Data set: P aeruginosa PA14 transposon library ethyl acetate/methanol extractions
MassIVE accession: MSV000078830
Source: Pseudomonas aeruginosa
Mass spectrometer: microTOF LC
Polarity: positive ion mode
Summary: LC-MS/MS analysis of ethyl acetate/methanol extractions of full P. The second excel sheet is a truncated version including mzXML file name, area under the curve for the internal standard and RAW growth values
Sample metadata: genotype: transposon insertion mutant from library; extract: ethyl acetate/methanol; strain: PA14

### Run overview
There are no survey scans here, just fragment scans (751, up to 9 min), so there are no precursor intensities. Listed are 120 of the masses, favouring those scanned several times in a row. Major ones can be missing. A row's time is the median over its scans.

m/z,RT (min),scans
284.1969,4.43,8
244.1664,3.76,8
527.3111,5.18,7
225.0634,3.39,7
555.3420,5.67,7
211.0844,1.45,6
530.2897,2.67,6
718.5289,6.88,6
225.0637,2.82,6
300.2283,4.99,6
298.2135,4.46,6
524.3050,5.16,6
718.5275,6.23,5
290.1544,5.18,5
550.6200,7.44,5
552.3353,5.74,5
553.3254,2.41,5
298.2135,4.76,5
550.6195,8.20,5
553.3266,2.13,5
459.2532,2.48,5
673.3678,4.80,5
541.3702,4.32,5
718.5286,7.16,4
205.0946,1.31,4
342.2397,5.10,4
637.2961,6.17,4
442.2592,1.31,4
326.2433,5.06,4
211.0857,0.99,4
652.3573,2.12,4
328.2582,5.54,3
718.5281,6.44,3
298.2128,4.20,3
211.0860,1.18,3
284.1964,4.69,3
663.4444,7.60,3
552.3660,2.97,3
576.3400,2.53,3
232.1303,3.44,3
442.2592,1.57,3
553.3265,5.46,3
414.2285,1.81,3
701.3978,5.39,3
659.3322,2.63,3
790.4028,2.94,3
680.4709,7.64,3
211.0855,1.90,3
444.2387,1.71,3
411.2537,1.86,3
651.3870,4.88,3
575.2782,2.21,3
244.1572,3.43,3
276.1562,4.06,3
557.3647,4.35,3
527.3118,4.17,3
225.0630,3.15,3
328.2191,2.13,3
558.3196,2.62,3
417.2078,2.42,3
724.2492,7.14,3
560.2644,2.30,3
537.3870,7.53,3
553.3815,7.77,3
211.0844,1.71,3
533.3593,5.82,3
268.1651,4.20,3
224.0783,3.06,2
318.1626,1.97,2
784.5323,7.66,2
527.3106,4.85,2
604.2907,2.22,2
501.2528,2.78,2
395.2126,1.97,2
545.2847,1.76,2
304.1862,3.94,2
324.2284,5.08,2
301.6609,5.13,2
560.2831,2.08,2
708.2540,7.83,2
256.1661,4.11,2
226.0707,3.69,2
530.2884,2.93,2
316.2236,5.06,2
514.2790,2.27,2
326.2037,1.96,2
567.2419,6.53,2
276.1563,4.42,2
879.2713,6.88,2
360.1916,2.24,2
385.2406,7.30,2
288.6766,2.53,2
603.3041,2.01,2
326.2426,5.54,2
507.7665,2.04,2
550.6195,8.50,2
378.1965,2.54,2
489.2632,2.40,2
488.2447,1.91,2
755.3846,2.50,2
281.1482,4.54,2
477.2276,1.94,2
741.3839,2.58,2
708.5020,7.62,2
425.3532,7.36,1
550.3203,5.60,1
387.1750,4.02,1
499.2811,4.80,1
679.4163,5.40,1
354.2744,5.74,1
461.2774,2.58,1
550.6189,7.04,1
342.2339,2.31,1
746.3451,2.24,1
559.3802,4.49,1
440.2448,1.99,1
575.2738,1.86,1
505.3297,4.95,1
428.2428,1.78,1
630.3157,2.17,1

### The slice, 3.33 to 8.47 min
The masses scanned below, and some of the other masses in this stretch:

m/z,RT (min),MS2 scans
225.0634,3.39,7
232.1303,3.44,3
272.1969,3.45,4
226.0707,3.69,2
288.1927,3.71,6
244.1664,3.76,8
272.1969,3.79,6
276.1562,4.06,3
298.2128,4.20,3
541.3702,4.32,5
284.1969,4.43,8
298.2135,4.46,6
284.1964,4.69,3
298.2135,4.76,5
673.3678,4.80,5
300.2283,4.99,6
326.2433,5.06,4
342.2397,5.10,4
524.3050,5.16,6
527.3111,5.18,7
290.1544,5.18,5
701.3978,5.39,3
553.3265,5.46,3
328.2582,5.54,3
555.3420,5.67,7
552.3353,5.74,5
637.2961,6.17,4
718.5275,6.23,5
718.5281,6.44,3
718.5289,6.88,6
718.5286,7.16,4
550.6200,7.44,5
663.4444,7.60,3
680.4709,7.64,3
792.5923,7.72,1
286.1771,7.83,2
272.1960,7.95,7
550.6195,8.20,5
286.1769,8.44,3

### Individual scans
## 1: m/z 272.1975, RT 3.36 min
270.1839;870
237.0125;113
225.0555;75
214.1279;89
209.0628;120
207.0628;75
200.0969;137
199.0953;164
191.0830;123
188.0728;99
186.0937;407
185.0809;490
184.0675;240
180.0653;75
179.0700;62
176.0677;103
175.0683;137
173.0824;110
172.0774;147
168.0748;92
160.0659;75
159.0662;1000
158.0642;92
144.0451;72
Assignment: Probably not a sample metabolite as such: magnesium adduct ion, MgC13H27N3Na+. This scan alone may not settle the call. (p = 0.65)

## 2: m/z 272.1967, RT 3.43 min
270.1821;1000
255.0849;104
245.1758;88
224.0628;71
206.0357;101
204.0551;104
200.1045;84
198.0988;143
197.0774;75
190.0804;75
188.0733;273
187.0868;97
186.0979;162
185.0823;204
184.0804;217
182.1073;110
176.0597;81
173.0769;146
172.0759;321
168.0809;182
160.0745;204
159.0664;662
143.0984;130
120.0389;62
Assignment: Probably not a sample metabolite as such: magnesium adduct ion, MgC13H27N3Na+. This scan alone may not settle the call. (p = 0.64)

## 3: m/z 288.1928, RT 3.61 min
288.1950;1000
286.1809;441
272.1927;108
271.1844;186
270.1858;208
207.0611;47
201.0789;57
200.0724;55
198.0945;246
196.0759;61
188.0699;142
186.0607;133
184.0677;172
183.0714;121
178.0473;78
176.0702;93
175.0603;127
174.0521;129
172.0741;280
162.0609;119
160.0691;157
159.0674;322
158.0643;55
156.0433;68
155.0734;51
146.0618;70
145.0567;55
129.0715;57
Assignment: Ion formula probably C18H26NO2+.

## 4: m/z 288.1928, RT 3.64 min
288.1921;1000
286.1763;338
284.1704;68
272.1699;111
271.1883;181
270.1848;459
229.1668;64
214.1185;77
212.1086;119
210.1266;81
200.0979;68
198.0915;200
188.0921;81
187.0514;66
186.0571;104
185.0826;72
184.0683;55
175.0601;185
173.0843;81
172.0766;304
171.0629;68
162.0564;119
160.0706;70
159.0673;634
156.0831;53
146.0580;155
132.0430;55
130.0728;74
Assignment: Ion formula probably C18H26NO2+.

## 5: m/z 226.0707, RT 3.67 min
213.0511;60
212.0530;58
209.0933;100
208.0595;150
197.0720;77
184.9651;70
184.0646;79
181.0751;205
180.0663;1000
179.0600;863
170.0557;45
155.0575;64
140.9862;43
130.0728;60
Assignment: [M+H]+ of C13H8N2O2, probably phenazine-1-carboxylic acid, O=C(O)c1cccc2nc3ccccc3nc12. What was isolated is the M+1 isotope of that ion. (p = 0.81)

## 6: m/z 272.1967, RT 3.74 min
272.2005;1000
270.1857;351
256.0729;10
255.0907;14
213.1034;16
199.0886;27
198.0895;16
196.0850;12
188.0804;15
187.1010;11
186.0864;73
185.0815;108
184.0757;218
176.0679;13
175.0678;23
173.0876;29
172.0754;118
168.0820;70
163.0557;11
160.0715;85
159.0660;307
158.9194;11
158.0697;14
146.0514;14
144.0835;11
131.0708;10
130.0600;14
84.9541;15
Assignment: Probably not a sample metabolite as such: magnesium adduct ion, MgC13H27N3Na+. This scan alone may not settle the call. (p = 0.64)

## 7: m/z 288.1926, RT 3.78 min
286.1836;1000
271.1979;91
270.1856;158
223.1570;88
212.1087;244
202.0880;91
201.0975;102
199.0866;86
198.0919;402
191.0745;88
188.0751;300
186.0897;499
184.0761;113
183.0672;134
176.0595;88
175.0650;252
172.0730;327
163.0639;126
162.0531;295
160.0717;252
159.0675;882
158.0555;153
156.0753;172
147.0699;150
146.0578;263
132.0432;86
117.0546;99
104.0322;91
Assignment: Ion formula probably C18H26NO2+.

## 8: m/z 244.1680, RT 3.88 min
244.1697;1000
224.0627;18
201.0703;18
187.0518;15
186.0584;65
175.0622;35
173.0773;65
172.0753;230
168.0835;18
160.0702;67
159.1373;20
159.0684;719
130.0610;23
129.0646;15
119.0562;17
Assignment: Tentatively HHQ, CCCCCCCc1cc(=O)c2ccccc2[nH]1 (C16H21NO, [M+H]+). This scan alone may not settle the call. (p = 0.52).
Fragment ions: 172.0753 C11H10NO+ (C5H12 lost); 244.1697 C16H22NO+ precursor
Ranked candidates for C16H21NO [M+H]+: 0.52 HHQ, CCCCCCCc1cc(=O)c2ccccc2[nH]1; 0.48 not listed

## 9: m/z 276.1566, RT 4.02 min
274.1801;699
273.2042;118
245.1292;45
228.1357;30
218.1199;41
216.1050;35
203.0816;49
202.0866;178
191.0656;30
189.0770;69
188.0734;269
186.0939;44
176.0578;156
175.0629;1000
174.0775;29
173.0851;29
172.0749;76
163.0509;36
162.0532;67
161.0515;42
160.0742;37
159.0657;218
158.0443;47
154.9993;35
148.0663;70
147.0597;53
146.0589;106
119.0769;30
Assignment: The ion is C16H22NO3+.

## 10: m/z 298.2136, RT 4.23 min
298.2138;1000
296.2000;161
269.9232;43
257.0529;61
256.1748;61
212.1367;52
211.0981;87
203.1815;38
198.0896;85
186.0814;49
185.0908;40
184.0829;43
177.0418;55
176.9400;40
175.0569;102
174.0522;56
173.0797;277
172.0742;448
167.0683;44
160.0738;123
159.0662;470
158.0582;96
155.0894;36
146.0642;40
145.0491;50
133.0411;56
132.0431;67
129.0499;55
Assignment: Ion C20H28NO+, likely [M+H]+ of C20H27NO; structure open. (p = 0.89). Class: Quinolines and derivatives.
Fragment ions: 132.0431 C8H6NO+ (C12H22 lost); 158.0582 C10H8NO+ (C10H20 lost); 160.0738 C10H10NO+ (C10H18 lost); 172.0742 C11H10NO+ (C9H18 lost); 198.0896 C13H12NO+ (C7H16 lost); 203.1815 C15H23+ (C5H5NO lost); 298.2138 C20H28NO+ precursor

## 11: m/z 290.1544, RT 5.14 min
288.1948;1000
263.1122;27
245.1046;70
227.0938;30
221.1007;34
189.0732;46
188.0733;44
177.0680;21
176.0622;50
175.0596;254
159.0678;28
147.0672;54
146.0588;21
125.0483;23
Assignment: Probably not a sample metabolite as such: calcium adduct ion, CaC13H29NOCl+. (p = 0.60)

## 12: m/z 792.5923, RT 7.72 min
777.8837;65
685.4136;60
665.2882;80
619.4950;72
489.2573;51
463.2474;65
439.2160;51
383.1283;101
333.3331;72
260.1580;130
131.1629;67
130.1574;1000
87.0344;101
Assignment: A weak lead: PC 38:4, C46H84NO8P, [M+H-H2O]+. (p = 0.51).
Fragment ions: 130.1574 C8H20N+

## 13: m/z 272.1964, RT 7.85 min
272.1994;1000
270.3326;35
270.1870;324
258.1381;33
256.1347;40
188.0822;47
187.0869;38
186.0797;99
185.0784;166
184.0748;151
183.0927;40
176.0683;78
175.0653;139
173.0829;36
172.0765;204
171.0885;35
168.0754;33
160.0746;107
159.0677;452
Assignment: Probably not a sample metabolite as such: magnesium adduct ion, MgC13H27N3Na+. This scan alone may not settle the call. (p = 0.52)

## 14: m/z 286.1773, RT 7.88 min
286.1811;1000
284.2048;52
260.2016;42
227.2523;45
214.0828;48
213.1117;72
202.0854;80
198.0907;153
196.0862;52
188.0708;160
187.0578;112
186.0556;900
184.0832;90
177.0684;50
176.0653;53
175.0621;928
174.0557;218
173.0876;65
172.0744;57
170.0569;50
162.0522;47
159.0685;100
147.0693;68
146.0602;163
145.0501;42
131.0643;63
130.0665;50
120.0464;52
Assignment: Ion C18H24NO2+, likely [M+H]+ of C18H23NO2; structure open. (p = 0.74).
Fragment ions: 130.0665 C9H8N+ (C9H16O2 lost); 146.0602 C9H8NO+ (C9H16O lost); 172.0744 C11H10NO+ (C7H14O lost); 174.0557 C10H8NO2+ (C8H16 lost); 186.0556 C11H8NO2+ (C7H16 lost); 188.0708 C11H10NO2+ (C7H14 lost); 198.0907 C13H12NO+ (C5H12O lost); 202.0854 C12H12NO2+ (C6H12 lost); 286.1811 C18H24NO2+ precursor
Ranked candidates for C18H23NO2 [M+H]+: 0.19 1-hydroxy-2-(non-1-en-1-yl)quinolin-4-one, CCCCCCCC=Cc1cc(=O)c2ccccc2n1O; 0.04 1-hydroxy-2-[(E)-non-2-enyl]quinolin-4-one, CCCCCCC=CCc1cc(=O)c2ccccc2n1O; 0.77 not listed

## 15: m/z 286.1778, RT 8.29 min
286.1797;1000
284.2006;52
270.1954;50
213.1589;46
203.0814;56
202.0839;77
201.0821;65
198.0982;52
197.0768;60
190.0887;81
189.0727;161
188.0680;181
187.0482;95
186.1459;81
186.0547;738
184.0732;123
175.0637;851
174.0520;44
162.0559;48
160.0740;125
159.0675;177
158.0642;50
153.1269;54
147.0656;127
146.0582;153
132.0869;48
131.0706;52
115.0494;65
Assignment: Ion formula probably C18H24NO2+. (p = 0.59).
Fragment ions: 146.0582 C9H8NO+ (C9H16O lost); 153.1269 C10H17O+ (C8H7NO lost); 160.0740 C10H10NO+ (C8H14O lost); 162.0559 C9H8NO2+ (C9H16 lost); 186.0547 C11H8NO2+ (C7H16 lost); 202.0839 C12H12NO2+ (C6H12 lost); 286.1797 C18H24NO2+ precursor
Ranked candidates for C18H23NO2 [M+H]+: 0.15 1-hydroxy-2-(non-1-en-1-yl)quinolin-4-one, CCCCCCCC=Cc1cc(=O)c2ccccc2n1O; 0.85 not listed

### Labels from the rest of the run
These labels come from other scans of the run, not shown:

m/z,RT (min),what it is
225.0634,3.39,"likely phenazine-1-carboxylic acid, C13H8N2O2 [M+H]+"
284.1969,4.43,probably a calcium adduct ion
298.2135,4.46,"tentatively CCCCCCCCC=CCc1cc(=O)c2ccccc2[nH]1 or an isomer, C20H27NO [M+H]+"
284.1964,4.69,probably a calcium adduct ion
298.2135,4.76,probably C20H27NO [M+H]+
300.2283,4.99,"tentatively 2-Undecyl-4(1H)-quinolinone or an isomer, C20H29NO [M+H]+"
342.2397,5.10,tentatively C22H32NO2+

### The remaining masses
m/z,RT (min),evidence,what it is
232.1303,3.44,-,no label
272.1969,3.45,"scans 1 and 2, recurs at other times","probably a magnesium adduct ion (perhaps background, or a peak's tail)"
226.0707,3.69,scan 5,perhaps an isotope peak of C13H9N2O2+
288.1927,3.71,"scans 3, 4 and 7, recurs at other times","tentatively C18H26NO2+ (perhaps background, or a peak's tail)"
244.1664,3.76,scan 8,"tentatively HHQ, C16H21NO [M+H]+"
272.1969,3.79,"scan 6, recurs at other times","probably a magnesium adduct ion (perhaps background, or a peak's tail)"
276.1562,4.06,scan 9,probably C16H22NO3+
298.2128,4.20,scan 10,probably C20H27NO [M+H]+
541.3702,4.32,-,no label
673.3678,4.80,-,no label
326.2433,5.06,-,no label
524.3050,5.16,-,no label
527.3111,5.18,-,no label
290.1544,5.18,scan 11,probably a calcium adduct ion
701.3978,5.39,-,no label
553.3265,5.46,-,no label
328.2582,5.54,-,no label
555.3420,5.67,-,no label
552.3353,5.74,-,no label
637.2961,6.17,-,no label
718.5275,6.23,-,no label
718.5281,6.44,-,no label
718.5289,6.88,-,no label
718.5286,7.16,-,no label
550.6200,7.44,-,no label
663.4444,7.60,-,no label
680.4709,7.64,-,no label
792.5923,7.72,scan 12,"tentatively PC 38:4, C46H84NO8P [M+H-H2O]+"
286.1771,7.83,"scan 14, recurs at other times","probably C18H23NO2 [M+H]+ (perhaps background, or a peak's tail)"
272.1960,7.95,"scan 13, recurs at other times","probably a magnesium adduct ion (perhaps background, or a peak's tail)"
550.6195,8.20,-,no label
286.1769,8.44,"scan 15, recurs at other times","tentatively C18H24NO2+ (perhaps background, or a peak's tail)"